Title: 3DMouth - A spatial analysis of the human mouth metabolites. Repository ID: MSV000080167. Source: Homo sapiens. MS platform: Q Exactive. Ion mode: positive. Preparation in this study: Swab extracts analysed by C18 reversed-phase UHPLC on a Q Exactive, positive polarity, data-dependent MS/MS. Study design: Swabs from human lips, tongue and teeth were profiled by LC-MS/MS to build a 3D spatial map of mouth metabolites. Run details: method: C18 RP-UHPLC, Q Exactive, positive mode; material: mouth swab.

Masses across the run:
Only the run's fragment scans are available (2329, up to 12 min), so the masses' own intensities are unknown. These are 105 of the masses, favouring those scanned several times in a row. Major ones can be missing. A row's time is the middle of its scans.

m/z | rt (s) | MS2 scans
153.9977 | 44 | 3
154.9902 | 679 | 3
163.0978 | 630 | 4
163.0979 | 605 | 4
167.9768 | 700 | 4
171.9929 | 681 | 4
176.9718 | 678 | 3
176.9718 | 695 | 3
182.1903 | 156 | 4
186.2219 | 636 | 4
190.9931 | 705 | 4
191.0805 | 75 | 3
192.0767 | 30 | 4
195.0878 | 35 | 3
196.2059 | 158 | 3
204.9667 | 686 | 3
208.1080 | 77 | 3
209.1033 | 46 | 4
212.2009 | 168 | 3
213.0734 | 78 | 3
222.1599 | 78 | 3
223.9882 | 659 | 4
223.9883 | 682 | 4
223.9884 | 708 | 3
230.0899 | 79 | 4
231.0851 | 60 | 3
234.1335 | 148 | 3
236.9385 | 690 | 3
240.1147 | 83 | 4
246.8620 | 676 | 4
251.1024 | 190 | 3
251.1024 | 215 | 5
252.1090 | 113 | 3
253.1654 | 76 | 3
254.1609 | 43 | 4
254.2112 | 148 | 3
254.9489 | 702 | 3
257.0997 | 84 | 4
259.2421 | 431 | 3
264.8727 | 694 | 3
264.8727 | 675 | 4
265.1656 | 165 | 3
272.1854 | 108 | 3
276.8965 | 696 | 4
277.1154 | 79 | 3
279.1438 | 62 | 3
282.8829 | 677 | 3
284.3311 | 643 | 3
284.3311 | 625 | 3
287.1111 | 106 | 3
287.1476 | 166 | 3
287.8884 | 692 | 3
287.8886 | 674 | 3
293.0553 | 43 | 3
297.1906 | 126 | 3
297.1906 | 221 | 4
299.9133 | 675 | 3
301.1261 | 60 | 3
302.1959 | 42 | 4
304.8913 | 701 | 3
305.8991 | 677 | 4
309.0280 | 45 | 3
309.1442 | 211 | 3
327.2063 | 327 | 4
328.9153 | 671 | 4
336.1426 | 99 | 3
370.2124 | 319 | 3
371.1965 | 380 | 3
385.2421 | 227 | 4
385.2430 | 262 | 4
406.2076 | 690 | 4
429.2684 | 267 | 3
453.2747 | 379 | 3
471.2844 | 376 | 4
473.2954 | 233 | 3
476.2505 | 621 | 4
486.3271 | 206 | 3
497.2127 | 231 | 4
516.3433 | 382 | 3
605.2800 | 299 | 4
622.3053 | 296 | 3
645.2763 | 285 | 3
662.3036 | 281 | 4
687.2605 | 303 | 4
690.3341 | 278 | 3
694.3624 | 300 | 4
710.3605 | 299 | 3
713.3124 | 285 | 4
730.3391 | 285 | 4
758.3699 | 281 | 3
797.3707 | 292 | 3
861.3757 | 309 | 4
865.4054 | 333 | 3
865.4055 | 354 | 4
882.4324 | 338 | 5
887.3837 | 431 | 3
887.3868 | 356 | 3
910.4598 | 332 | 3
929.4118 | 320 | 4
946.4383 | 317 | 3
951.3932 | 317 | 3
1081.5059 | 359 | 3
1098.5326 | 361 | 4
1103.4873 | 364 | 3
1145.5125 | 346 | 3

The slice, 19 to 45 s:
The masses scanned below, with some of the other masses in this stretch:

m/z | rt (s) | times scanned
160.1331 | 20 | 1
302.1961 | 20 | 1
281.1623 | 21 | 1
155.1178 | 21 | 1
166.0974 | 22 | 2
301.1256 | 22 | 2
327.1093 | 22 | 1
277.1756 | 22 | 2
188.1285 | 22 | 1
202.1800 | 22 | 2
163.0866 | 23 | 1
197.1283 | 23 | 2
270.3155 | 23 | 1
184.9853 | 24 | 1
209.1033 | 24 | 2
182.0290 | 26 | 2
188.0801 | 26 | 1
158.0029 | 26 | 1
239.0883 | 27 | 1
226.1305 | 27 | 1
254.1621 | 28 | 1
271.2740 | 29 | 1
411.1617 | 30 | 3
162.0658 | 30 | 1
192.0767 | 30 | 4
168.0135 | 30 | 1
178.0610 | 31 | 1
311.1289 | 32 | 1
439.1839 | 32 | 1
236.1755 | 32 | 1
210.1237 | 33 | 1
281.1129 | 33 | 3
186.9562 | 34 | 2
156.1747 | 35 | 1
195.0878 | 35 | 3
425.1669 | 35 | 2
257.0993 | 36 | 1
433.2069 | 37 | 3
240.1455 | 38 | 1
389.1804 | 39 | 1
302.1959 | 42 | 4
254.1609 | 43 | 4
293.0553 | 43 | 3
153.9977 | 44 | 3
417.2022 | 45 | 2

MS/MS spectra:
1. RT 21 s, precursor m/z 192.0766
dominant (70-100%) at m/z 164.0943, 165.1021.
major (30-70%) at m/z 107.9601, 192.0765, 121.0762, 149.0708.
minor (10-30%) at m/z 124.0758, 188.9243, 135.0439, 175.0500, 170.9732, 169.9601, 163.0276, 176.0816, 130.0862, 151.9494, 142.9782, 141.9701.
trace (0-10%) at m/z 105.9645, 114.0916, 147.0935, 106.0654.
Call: Ion formula C9H10N3O2+; adduct and structure open. This scan alone may not settle the call. Some main peaks are unassigned, so the spectrum may be mixed.

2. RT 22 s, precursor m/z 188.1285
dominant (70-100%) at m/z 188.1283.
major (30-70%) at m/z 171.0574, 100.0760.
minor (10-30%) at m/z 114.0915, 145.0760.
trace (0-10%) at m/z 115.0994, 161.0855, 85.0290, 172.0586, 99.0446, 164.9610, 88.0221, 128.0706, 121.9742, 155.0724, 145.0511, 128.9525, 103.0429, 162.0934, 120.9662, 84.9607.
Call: Ion formula probably C9H18NO3+.

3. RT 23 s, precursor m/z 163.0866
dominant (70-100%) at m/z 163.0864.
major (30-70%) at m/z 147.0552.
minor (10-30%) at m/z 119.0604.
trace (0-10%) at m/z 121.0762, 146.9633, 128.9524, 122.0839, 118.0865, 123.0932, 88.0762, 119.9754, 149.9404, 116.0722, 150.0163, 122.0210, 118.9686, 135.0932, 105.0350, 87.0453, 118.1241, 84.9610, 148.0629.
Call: Ion C9H11N2O+, likely [M+H]+ of C9H10N2O; structure open. Estimated probability 0.83.
Annotated peaks: 105.0350 C7H5O+ (C2H6N2 lost); 119.0604 C7H7N2+ (C2H4O lost); 121.0762 C7H9N2+ (C2H2O lost); 135.0932 C8H11N2+ (CO lost); 147.0552 C8H7N2O+ (CH4 lost); 163.0864 C9H11N2O+ precursor

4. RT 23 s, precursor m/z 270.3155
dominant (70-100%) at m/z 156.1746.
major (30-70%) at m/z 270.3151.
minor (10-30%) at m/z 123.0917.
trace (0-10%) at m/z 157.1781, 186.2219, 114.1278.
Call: Ion formula probably C18H40N+. Estimated probability 0.60.
Chance of each structure for C18H40N [M]+: 0.27 dihexyl(dipropyl)azanium, CCCCCC[N+](CCC)(CCC)CCCCCC; 0.73 not listed
Annotated peaks: 114.1278 C7H16N+; 156.1746 C10H22N+; 186.2219 C12H28N+ (C6H12 lost); 270.3151 C18H40N+ precursor

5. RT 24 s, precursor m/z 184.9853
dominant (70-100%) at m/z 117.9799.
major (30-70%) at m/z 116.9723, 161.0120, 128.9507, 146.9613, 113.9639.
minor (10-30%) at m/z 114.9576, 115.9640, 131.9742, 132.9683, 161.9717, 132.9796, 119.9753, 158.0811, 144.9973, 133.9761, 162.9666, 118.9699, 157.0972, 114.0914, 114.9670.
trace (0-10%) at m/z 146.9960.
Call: Reads as inorganic or metal-containing ion. Estimated probability 0.80.

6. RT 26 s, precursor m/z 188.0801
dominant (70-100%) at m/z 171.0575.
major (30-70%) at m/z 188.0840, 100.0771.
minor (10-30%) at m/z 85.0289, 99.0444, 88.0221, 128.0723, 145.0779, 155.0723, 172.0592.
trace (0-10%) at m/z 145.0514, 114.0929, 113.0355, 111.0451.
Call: Ranked ion formulas (unconfirmed): C10H10N3O+ 0.84. The first would be C10H9N3O as [M+H]+. Assuming C10H10N3O+: assigned ions: 171.0575 C10H7N2O+, 145.0779 C9H9N2+. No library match.

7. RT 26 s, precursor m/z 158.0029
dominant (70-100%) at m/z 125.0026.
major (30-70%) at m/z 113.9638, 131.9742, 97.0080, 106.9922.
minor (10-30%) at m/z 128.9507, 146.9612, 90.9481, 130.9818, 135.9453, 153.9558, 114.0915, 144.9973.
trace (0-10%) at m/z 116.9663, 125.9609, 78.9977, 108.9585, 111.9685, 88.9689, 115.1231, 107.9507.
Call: Reads as inorganic or metal-containing ion. Estimated probability 0.80.

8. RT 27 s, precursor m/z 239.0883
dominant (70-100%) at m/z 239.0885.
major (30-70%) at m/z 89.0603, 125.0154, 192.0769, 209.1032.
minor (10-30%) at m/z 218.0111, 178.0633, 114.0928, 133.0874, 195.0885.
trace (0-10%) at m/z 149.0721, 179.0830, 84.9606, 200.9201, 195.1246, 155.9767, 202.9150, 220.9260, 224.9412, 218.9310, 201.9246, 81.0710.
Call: Ion formula C10H16NaO5+; adduct and structure open. This ion alone may not settle the call.

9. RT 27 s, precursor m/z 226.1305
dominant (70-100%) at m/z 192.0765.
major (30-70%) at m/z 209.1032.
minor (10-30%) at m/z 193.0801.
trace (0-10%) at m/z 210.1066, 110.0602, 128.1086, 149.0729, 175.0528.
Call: Ion formula probably C9H16N5O2+. Some main peaks are unassigned, so the spectrum may be mixed.

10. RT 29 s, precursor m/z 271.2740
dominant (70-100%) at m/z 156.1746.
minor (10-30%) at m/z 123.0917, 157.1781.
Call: Ion C16H35N2O+, likely [M+H]+ of C16H34N2O; structure open. Estimated probability 0.86.
Annotated peaks: 156.1746 C10H22N+

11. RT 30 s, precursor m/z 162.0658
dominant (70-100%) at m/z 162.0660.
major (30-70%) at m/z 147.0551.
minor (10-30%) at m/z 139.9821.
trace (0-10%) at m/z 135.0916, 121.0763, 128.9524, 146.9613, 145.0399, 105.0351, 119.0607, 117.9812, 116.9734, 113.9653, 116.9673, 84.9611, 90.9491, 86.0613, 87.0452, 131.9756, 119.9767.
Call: Ion formula C8H8N3O+; adduct and structure open. This scan alone may not settle the call.

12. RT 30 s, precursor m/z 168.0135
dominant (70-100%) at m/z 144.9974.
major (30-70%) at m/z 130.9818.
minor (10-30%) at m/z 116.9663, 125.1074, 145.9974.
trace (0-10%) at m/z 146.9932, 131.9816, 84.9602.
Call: Reads as inorganic or metal-containing ion. This scan alone may not settle the call. Estimated probability 0.78.

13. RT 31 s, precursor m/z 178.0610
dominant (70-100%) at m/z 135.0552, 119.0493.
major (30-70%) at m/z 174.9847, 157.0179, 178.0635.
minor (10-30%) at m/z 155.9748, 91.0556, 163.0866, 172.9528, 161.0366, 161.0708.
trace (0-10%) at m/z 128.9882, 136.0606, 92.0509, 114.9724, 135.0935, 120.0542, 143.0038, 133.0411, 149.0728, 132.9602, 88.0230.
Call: Ion formula C8H8N3O2+; adduct and structure open.

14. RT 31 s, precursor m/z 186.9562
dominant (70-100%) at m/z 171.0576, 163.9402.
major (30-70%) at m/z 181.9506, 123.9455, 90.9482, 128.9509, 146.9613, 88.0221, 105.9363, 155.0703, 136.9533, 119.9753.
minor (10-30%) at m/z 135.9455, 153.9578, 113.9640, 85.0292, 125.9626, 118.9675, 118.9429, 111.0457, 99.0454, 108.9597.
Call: Reads as inorganic or metal-containing ion. Estimated probability 0.80.

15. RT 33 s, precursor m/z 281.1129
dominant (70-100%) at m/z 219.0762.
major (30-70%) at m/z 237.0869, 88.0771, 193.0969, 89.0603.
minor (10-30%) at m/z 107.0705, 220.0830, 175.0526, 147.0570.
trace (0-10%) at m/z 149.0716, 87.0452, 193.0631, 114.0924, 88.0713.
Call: Ion formula probably C13H17N2O5+. This scan alone may not settle the call. Estimated probability 0.72.
Chance of each structure for C13H18N2O6 [M+H-H2O]+: 0.16 Cc1ccc(NC(=O)OCCO)cc1NC(=O)OCCO; 0.84 not listed
Annotated peaks: 87.0452 C4H7O2+; 88.0771 C4H10NO+; 89.0603 C4H9O2+; 107.0705 C4H11O3+; 114.0924 C6H12NO+; 147.0570 C8H7N2O+; 149.0716 C8H9N2O+; 175.0526 C9H7N2O2+; 193.0631 C9H9N2O3+ (C4H8O2 lost); 193.0969 C10H13N2O2+ (C3H4O3 lost); 219.0762 C11H11N2O3+ (C2H6O2 lost); 237.0869 C11H13N2O4+ (C2H4O lost)

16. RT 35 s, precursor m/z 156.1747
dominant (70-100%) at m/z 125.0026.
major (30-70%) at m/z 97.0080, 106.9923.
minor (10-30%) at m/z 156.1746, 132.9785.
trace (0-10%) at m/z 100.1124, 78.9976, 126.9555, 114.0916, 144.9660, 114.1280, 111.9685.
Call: Ion formula C10H22N+; adduct and structure open. Some main peaks are unassigned, so the spectrum may be mixed.

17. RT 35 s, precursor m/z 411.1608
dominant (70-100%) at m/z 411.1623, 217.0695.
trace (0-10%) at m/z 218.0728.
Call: Ion C18H28NaO9+, likely [M+Na]+ of C18H28O9; structure open. This ion alone may not settle the call. Estimated probability 0.77.

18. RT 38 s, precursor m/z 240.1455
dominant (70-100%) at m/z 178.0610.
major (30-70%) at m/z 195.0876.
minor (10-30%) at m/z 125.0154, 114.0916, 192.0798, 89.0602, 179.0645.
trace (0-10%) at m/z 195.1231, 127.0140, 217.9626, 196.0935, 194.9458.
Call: Ion formula probably C10H18N5O2+. This ion alone may not settle the call. Some main peaks are unassigned, so the spectrum may be mixed.

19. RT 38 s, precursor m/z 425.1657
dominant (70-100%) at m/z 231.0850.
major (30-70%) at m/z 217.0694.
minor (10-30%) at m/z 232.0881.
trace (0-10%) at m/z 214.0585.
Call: Ranked ion formulas (unconfirmed): C22H25N4O3S+ 0.18. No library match.

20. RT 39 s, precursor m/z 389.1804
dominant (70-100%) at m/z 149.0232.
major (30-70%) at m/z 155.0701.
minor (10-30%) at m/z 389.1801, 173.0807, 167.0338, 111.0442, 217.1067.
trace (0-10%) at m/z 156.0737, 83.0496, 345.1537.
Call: [M+H]+ of C18H28O9; best candidate, uncertain: 1,4,7,14,17-pentaoxacyclotricosane-8,13,18,23-tetrone, O=C1CCCCC(=O)OCCOC(=O)CCCCC(=O)OCCOCCO1. Estimated probability 0.65.
Chance of each structure for C18H28O9 [M+H]+: 0.65 1,4,7,14,17-pentaoxacyclotricosane-8,13,18,23-tetrone, O=C1CCCCC(=O)OCCOC(=O)CCCCC(=O)OCCOCCO1; 0.35 not listed
Annotated peaks: 83.0496 C5H7O+; 111.0442 C6H7O2+; 149.0232 C8H5O3+; 167.0338 C8H7O4+; 173.0807 C8H13O4+; 217.1067 C10H17O5+; 345.1537 C16H25O8+ (C2H4O lost); 389.1801 C18H29O9+ precursor

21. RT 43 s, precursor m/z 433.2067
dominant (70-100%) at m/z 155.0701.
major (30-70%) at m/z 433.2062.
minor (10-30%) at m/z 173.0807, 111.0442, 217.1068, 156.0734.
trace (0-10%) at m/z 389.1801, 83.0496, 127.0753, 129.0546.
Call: [M+H]+ of C20H32O10; best candidate, uncertain: 1,4,7,14,17,20-hexaoxacyclohexacosane-8,13,21,26-tetrone, O=C1CCCCC(=O)OCCOCCOC(=O)CCCCC(=O)OCCOCCO1. Estimated probability 0.67.
Chance of each structure for C20H32O10 [M+H]+: 0.67 1,4,7,14,17,20-hexaoxacyclohexacosane-8,13,21,26-tetrone, O=C1CCCCC(=O)OCCOCCOC(=O)CCCCC(=O)OCCOCCO1; 0.33 not listed
Annotated peaks: 83.0496 C5H7O+; 111.0442 C6H7O2+; 127.0753 C7H11O2+; 129.0546 C6H9O3+; 173.0807 C8H13O4+; 217.1068 C10H17O5+; 389.1801 C18H29O9+ (C2H4O lost); 433.2062 C20H33O10+ precursor

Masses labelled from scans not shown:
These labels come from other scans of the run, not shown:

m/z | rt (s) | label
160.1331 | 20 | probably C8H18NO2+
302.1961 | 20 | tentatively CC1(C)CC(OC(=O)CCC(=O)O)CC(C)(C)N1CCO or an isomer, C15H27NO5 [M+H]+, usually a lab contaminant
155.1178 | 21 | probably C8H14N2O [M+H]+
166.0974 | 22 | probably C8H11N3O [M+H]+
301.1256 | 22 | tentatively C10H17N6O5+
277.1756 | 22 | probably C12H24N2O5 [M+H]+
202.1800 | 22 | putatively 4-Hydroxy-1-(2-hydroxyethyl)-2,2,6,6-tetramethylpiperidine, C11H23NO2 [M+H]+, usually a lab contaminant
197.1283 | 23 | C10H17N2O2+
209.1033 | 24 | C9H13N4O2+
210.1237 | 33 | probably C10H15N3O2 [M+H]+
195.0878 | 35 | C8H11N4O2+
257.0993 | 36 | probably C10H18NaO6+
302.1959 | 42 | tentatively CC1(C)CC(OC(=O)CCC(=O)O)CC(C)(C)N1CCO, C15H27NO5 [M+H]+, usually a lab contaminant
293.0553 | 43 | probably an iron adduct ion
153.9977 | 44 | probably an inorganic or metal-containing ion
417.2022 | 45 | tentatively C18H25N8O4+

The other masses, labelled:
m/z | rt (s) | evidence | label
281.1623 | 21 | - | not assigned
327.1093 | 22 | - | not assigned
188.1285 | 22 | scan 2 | tentatively C9H18NO3+
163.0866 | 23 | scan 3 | probably C9H10N2O [M+H]+
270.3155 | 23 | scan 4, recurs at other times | tentatively C18H40N+ (perhaps background, or a peak's tail)
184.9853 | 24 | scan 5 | probably an inorganic or metal-containing ion
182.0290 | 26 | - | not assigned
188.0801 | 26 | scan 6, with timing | probably [M+Na]+ of the molecule that gives 166.0974 (C8H11N3O)
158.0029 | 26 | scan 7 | probably an inorganic or metal-containing ion
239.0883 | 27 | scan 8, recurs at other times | probably C10H16NaO5+ (perhaps background, or a peak's tail)
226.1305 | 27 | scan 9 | tentatively C9H16N5O2+ (the spectrum may be mixed)
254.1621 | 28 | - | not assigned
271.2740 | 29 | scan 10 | probably C16H34N2O [M+H]+
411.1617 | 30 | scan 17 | probably C18H28O9 [M+Na]+
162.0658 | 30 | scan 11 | probably C8H8N3O+
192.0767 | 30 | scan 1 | probably C9H10N3O2+ (the spectrum may be mixed)
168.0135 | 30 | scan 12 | probably an inorganic or metal-containing ion
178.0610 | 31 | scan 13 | probably C8H8N3O2+
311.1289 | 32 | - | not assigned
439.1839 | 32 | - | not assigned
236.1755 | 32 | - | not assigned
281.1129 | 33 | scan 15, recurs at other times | tentatively C13H17N2O5+ (perhaps background, or a peak's tail)
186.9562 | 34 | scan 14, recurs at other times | probably an inorganic or metal-containing ion (perhaps background, or a peak's tail)
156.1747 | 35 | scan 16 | probably C10H22N+ (the spectrum may be mixed)
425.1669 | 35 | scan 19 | not assigned
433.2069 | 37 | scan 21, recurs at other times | tentatively 1,4,7,14,17,20-hexaoxacyclohexacosane-8,13,21,26-tetrone, C20H32O10 [M+H]+, usually a lab contaminant (perhaps background, or a peak's tail)
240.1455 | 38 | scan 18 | tentatively C10H18N5O2+ (the spectrum may be mixed)
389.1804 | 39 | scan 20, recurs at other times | tentatively 1,4,7,14,17-pentaoxacyclotricosane-8,13,18,23-tetrone, C18H28O9 [M+H]+, usually a lab contaminant (perhaps background, or a peak's tail)
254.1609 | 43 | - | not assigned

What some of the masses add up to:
- At 22 s, 2 masses probably come from one molecule, C8H11N3O: 166.0974 [M+H]+ and 188.0801 [M+Na]+.